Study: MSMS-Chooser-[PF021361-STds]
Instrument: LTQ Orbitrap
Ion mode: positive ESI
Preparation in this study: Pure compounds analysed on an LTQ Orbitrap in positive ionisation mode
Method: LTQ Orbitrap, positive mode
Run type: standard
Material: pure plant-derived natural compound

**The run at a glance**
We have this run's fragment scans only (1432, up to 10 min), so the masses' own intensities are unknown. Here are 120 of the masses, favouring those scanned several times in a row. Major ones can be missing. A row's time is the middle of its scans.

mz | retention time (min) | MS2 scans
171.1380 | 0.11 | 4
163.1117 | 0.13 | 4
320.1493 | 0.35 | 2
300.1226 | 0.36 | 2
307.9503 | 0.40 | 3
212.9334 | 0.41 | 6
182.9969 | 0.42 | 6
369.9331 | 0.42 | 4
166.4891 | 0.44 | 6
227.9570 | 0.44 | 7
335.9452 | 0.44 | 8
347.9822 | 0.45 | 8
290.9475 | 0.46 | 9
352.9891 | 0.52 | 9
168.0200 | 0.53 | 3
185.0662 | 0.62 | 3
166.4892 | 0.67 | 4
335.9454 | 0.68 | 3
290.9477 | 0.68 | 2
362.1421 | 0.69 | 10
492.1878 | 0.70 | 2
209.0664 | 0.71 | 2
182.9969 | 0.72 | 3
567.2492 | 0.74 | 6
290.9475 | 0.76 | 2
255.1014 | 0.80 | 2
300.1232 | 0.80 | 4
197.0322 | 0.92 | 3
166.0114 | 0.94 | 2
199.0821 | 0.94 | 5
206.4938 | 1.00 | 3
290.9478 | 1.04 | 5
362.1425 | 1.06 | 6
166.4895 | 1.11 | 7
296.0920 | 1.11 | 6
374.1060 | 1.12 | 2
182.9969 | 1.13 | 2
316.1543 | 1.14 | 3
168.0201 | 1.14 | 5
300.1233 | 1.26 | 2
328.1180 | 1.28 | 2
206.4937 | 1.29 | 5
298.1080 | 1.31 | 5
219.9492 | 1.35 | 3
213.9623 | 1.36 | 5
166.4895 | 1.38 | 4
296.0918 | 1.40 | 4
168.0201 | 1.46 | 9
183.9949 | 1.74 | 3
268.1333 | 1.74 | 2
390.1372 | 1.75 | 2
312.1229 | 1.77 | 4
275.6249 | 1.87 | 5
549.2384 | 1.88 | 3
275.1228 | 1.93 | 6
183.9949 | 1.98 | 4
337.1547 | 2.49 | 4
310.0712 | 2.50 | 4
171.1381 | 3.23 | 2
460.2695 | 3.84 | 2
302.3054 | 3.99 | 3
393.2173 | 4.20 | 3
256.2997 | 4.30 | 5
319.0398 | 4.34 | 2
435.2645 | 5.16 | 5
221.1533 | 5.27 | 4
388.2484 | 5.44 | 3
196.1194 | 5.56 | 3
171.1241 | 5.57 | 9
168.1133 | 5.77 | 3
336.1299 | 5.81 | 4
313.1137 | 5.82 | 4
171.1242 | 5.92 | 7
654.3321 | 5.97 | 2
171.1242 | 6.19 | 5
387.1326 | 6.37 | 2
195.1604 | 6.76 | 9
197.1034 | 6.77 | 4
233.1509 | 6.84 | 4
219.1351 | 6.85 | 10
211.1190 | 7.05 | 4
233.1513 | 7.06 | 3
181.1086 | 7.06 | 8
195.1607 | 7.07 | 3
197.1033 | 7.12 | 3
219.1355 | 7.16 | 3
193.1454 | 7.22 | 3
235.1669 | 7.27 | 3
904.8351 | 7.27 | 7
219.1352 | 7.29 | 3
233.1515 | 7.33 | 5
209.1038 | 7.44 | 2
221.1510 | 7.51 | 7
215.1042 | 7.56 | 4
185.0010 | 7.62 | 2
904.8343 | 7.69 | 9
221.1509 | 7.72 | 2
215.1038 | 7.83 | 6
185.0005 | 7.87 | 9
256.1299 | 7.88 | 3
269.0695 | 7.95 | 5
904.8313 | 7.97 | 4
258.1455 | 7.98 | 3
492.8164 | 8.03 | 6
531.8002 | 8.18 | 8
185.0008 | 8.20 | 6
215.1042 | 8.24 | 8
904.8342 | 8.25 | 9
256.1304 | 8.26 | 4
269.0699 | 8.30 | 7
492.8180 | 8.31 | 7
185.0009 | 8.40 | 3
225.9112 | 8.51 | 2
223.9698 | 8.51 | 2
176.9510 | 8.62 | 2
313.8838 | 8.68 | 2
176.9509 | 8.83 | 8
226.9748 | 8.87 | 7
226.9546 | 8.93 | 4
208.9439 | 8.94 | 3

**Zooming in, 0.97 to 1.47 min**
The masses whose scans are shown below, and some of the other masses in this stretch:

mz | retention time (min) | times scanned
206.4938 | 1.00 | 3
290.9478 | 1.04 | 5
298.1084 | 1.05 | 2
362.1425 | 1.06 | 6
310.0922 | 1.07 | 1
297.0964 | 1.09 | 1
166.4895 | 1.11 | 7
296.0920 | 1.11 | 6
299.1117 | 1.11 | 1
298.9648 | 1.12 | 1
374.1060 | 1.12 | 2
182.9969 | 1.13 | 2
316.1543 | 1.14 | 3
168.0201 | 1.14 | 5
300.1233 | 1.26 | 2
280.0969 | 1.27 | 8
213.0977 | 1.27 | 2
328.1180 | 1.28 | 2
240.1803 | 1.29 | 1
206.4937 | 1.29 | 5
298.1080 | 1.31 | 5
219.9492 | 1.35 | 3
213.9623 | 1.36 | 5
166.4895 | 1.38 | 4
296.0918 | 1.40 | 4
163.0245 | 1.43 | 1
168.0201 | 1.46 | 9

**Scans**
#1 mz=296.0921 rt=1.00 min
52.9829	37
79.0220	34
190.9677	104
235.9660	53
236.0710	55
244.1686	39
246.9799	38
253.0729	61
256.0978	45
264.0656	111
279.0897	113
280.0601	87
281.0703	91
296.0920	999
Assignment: Likely formula C17H13NO4 ([M+H]+, ion C17H14NO4+). Confidence 0.88.
Annotated peaks:
- 296.0920 C17H14NO4+ (precursor)
- 280.0601 C16H10NO4+ loss of CH4
- 264.0656 C16H10NO3+ loss of CH4O
- 236.0710 C15H10NO2+ loss of C2H4O2

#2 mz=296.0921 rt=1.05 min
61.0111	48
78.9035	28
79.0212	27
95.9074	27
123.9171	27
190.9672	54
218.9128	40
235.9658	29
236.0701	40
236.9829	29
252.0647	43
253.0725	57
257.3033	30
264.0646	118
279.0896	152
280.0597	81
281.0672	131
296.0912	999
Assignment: Likely formula C17H13NO4 ([M+H]+, ion C17H14NO4+). A better scan would help confirm this. Confidence 0.89.
Annotated peaks:
- 296.0912 C17H14NO4+ (precursor)
- 280.0597 C16H10NO4+ loss of CH4
- 264.0646 C16H10NO3+ loss of CH4O
- 252.0647 C15H10NO3+ loss of C2H4O
- 236.0701 C15H10NO2+ loss of C2H4O2

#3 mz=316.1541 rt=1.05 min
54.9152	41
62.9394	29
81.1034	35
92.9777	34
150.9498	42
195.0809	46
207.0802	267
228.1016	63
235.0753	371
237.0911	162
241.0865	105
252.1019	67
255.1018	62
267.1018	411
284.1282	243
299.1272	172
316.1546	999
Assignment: Likely formula C18H21NO4 ([M+H]+, ion C18H22NO4+). Confidence 0.97.
Annotated peaks:
- 316.1546 C18H22NO4+ (precursor)
- 299.1272 C18H19O4+ loss of NH3
- 284.1282 C17H18NO3+ loss of CH4O
- 267.1018 C17H15O3+
- 255.1018 C16H15O3+ loss of C2H7NO
- 252.1019 C16H14NO2+
- 241.0865 C15H13O3+ loss of C3H9NO
- 237.0911 C16H13O2+
- 235.0753 C16H11O2+
- 228.1016 C14H14NO2+ loss of C4H8O2
- 207.0802 C15H11O+
- 195.0809 C14H11O+
Ranked candidates for C18H21NO4 [M+H]+:
- COc1ccc2c(c1O)C13CCNC(C2)C1=CC(OC)C(=O)C3: 10%
- not listed: 90%

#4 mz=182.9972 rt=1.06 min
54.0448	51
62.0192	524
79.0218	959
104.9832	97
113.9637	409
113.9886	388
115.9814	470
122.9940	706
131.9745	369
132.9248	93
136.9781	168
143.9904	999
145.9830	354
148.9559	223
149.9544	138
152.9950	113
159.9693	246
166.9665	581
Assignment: Probably not a sample metabolite as such: iron adduct ion, FeC4H7N4O+. A better scan would help confirm this. Confidence 0.79.

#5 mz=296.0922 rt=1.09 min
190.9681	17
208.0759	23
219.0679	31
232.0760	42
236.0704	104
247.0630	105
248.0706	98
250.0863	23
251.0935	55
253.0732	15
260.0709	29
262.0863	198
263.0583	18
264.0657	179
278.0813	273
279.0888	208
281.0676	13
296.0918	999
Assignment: Ion formula C17H14NO4+; adduct and structure open. Confidence 1.00.
Annotated peaks:
- 296.0918 C17H14NO4+ (precursor)
- 278.0813 C17H12NO3+ loss of H2O
- 264.0657 C16H10NO3+ loss of CH4O
- 260.0709 C17H10NO2+ loss of 2 H2O
- 250.0863 C16H12NO2+ loss of CH2O2
- 248.0706 C16H10NO2+ loss of CH4O2
- 236.0704 C15H10NO2+ loss of C2H4O2
- 232.0760 C16H10NO+ loss of CH2O2 + H2O
- 208.0759 C14H10NO+ loss of C3H4O3

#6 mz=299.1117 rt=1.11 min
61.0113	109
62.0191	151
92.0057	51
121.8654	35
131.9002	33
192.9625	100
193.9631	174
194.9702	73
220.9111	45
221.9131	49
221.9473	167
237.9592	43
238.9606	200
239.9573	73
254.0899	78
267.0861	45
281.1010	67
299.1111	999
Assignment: Tentative composition C17H16NO4+. What was isolated is the M+1 isotope of that ion.

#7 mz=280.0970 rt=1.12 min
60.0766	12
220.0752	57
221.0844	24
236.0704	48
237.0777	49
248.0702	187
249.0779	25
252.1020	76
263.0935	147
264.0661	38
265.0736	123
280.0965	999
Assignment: Likely formula C17H13NO3 ([M+H]+, ion C17H14NO3+). Confidence 0.96.
Annotated peaks:
- 280.0965 C17H14NO3+ (precursor)
- 264.0661 C16H10NO3+ loss of CH4
- 252.1020 C16H14NO2+ loss of CO
- 248.0702 C16H10NO2+ loss of CH4O
- 236.0704 C15H10NO2+ loss of C2H4O
- 220.0752 C15H10NO+ loss of C2H4O2

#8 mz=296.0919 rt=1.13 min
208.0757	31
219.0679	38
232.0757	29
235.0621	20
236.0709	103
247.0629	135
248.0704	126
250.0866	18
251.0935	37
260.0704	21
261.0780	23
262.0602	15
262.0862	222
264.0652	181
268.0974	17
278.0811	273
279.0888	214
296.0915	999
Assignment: Ion formula C17H14NO4+; adduct and structure open. Confidence 1.00.
Annotated peaks:
- 296.0915 C17H14NO4+ (precursor)
- 278.0811 C17H12NO3+ loss of H2O
- 268.0974 C16H14NO3+ loss of CO
- 264.0652 C16H10NO3+ loss of CH4O
- 260.0704 C17H10NO2+ loss of 2 H2O
- 250.0866 C16H12NO2+ loss of CH2O2
- 248.0704 C16H10NO2+ loss of CH4O2
- 236.0709 C15H10NO2+ loss of C2H4O2
- 232.0757 C16H10NO+ loss of CH2O2 + H2O
- 208.0757 C14H10NO+ loss of C3H4O3

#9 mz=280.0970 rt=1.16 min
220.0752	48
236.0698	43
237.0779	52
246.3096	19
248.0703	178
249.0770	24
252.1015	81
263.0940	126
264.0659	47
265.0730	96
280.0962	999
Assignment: Likely formula C17H13NO3 ([M+H]+, ion C17H14NO3+). Confidence 0.96.
Annotated peaks:
- 280.0962 C17H14NO3+ (precursor)
- 264.0659 C16H10NO3+ loss of CH4
- 252.1015 C16H14NO2+ loss of CO
- 248.0703 C16H10NO2+ loss of CH4O
- 236.0698 C15H10NO2+ loss of C2H4O
- 220.0752 C15H10NO+ loss of C2H4O2

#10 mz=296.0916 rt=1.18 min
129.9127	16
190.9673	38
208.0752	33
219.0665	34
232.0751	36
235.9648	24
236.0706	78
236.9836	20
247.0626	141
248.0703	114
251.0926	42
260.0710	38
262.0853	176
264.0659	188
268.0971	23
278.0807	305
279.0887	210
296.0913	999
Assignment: Ion formula C17H14NO4+; adduct and structure open. Confidence 1.00.
Annotated peaks:
- 296.0913 C17H14NO4+ (precursor)
- 278.0807 C17H12NO3+ loss of H2O
- 268.0971 C16H14NO3+ loss of CO
- 264.0659 C16H10NO3+ loss of CH4O
- 260.0710 C17H10NO2+ loss of 2 H2O
- 248.0703 C16H10NO2+ loss of CH4O2
- 236.0706 C15H10NO2+ loss of C2H4O2
- 232.0751 C16H10NO+ loss of CH2O2 + H2O
- 219.0665 C12H11O4+ loss of C5H3N
- 208.0752 C14H10NO+ loss of C3H4O3

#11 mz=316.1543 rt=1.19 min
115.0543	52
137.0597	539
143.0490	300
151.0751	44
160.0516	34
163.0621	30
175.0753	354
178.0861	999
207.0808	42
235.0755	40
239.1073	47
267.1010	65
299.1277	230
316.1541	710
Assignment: [M+H]+ of C18H21NO4; a weak lead is Norreticuline, COc1ccc(CC2NCCc3cc(OC)c(O)cc32)cc1O or something close to it. Confidence 0.51.
Annotated peaks:
- 316.1541 C18H22NO4+ (precursor)
- 299.1277 C18H19O4+ loss of NH3
- 267.1010 C17H15O3+
- 239.1073 C16H15O2+ loss of C2H7NO2
- 207.0808 C15H11O+
- 178.0861 C10H12NO2+
- 175.0753 C11H11O2+
- 151.0751 C9H11O2+
- 143.0490 C10H7O+
- 137.0597 C8H9O2+
- 115.0543 C9H7+
Ranked candidates for C18H21NO4 [M+H]+:
- Norreticuline, COc1ccc(CC2NCCc3cc(OC)c(O)cc32)cc1O: 34%
- COc1ccc(CC2CNCc3c2ccc(OC)c3O)cc1O: 4%
- nororientaline, COc1cc(CC2NCCc3cc(OC)c(O)cc32)ccc1O: 4%
- Norprotosinomenine, COc1ccc(CC2NCCc3cc(O)c(OC)cc32)cc1O: 4%
- not listed: 54%

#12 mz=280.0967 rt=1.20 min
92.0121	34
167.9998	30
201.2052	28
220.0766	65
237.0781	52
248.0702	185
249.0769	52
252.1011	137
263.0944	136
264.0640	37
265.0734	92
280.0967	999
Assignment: Likely formula C17H13NO3 ([M+H]+, ion C17H14NO3+). Confidence 0.94.
Annotated peaks:
- 280.0967 C17H14NO3+ (precursor)
- 264.0640 C16H10NO3+ loss of CH4
- 252.1011 C16H14NO2+ loss of CO
- 248.0702 C16H10NO2+ loss of CH4O
- 220.0766 C15H10NO+ loss of C2H4O2

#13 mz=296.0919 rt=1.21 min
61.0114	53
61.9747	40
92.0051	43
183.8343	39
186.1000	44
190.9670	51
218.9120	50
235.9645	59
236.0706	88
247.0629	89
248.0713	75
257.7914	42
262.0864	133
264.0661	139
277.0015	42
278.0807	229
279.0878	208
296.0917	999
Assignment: Likely formula C17H13NO4 ([M+H]+, ion C17H14NO4+). Confidence 0.92.
Annotated peaks:
- 296.0917 C17H14NO4+ (precursor)
- 278.0807 C17H12NO3+ loss of H2O
- 264.0661 C16H10NO3+ loss of CH4O
- 248.0713 C16H10NO2+ loss of CH4O2
- 236.0706 C15H10NO2+ loss of C2H4O2

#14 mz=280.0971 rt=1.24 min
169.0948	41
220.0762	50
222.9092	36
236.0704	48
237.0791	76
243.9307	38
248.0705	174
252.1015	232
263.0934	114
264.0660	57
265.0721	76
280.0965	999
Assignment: Likely formula C17H13NO3 ([M+H]+, ion C17H14NO3+). Confidence 0.94.
Annotated peaks:
- 280.0965 C17H14NO3+ (precursor)
- 264.0660 C16H10NO3+ loss of CH4
- 252.1015 C16H14NO2+ loss of CO
- 248.0705 C16H10NO2+ loss of CH4O
- 236.0704 C15H10NO2+ loss of C2H4O
- 220.0762 C15H10NO+ loss of C2H4O2

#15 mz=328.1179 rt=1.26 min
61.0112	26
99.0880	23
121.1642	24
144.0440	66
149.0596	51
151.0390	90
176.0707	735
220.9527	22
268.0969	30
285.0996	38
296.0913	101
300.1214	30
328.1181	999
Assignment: Likely formula C18H17NO5 ([M+H]+, ion C18H18NO5+). Confidence 0.98.
Annotated peaks:
- 328.1181 C18H18NO5+ (precursor)
- 300.1214 C17H18NO4+ loss of CO
- 296.0913 C17H14NO4+ loss of CH4O
- 268.0969 C16H14NO3+ loss of C2H4O2
- 176.0707 C10H10NO2+
- 151.0390 C8H7O3+
- 149.0596 C9H9O2+
- 144.0440 C9H6NO+
Ranked candidates for C18H17NO5 [M+H]+:
- COc1ccc(C(=O)C2=NCCc3cc(OC)c(O)cc32)cc1O (in silico): 9%
- COc1cc(C(=O)C2=NCCc3cc(OC)c(O)cc32)ccc1O (in silico): 6%
- COc1ccc(C(=O)C2=NCCc3cc(O)c(OC)cc32)cc1O: 6%
- not listed: 79%

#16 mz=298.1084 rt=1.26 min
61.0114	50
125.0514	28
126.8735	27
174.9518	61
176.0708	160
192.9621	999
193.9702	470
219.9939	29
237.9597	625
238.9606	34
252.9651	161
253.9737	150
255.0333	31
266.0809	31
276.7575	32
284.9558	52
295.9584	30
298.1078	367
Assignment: Tentative composition C17H16NO4+. A better scan would help confirm this. Much of the strong signal is not assigned to this ion.

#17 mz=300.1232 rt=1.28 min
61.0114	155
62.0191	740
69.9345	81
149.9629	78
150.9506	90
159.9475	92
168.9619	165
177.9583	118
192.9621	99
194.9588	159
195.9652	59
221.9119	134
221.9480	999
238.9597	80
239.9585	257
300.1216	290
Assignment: Reads as metal adduct ion. Confidence 0.54.

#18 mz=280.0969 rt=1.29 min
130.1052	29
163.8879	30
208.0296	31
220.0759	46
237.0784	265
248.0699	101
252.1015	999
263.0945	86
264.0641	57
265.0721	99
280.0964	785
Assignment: Likely formula C17H13NO3 ([M+H]+, ion C17H14NO3+). Confidence 0.86.
Annotated peaks:
- 280.0964 C17H14NO3+ (precursor)
- 264.0641 C16H10NO3+ loss of CH4
- 252.1015 C16H14NO2+ loss of CO
- 248.0699 C16H10NO2+ loss of CH4O
- 220.0759 C15H10NO+ loss of C2H4O2

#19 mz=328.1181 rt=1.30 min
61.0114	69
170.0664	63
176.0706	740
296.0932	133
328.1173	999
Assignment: Tentative composition C18H18NO5+. A better scan would help confirm this. Confidence 0.67.
Annotated peaks:
- 328.1173 C18H18NO5+ (precursor)
- 296.0932 C17H14NO4+ loss of CH4O
- 176.0706 C10H10NO2+

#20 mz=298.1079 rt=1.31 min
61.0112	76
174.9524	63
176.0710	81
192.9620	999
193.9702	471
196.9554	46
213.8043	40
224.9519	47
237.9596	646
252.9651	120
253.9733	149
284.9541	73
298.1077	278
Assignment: Tentative composition C17H16NO4+. Another ion of the same compound would help confirm this. Much of the strong signal is not assigned to this ion.

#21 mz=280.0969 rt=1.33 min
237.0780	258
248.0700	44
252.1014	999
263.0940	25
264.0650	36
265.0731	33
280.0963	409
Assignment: Likely formula C17H13NO3 ([M+H]+, ion C17H14NO3+). Confidence 0.86.
Annotated peaks:
- 280.0963 C17H14NO3+ (precursor)
- 252.1014 C16H14NO2+ loss of CO
- 248.0700 C16H10NO2+ loss of CH4O

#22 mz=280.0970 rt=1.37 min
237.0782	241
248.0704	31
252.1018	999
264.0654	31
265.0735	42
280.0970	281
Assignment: Likely formula C17H13NO3 ([M+H]+, ion C17H14NO3+). Confidence 0.86.
Annotated peaks:
- 280.0970 C17H14NO3+ (precursor)
- 252.1018 C16H14NO2+ loss of CO

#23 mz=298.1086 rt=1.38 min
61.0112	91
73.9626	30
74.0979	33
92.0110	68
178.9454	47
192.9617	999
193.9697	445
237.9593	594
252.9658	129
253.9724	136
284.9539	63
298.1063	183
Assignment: Tentative composition C17H16NO4+. Another ion of the same compound would help confirm this. Much of the strong signal is not assigned to this ion.

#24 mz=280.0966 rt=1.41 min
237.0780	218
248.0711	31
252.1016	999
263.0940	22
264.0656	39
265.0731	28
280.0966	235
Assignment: Likely formula C17H13NO3 ([M+H]+, ion C17H14NO3+). Confidence 0.86.
Annotated peaks:
- 280.0966 C17H14NO3+ (precursor)
- 252.1016 C16H14NO2+ loss of CO

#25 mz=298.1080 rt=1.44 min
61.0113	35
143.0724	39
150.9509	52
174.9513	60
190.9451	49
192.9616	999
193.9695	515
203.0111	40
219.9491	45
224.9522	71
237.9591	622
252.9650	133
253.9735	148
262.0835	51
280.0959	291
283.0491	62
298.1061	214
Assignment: Tentative composition C17H16NO4+. Another ion of the same compound would help confirm this. Much of the strong signal is not assigned to this ion.

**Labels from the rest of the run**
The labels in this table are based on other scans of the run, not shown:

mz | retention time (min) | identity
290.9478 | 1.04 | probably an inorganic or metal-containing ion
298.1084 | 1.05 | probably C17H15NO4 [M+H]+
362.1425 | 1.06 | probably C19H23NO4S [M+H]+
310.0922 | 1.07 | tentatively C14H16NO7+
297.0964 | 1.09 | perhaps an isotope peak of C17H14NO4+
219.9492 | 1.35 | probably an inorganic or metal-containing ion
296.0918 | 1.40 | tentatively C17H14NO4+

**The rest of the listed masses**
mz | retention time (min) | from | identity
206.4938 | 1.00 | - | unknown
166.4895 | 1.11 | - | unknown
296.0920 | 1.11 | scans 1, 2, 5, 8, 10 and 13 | probably C17H13NO4 [M+H]+
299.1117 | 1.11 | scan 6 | perhaps an isotope peak of C17H16NO4+
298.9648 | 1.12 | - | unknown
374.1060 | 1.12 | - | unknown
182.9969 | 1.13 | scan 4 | probably an iron adduct ion
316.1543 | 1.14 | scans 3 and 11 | tentatively Norreticuline or an isomer, C18H21NO4 [M+H]+
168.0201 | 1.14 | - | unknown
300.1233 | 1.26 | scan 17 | probably a metal adduct ion
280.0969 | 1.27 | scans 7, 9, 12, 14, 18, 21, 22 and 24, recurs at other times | probably C17H13NO3 [M+H]+ (perhaps background, or a peak's tail)
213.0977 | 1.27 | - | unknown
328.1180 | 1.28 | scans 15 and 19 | probably C18H17NO5 [M+H]+
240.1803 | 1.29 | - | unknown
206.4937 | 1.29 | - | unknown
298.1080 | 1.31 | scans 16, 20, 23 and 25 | tentatively C17H16NO4+ (the spectrum may be mixed)
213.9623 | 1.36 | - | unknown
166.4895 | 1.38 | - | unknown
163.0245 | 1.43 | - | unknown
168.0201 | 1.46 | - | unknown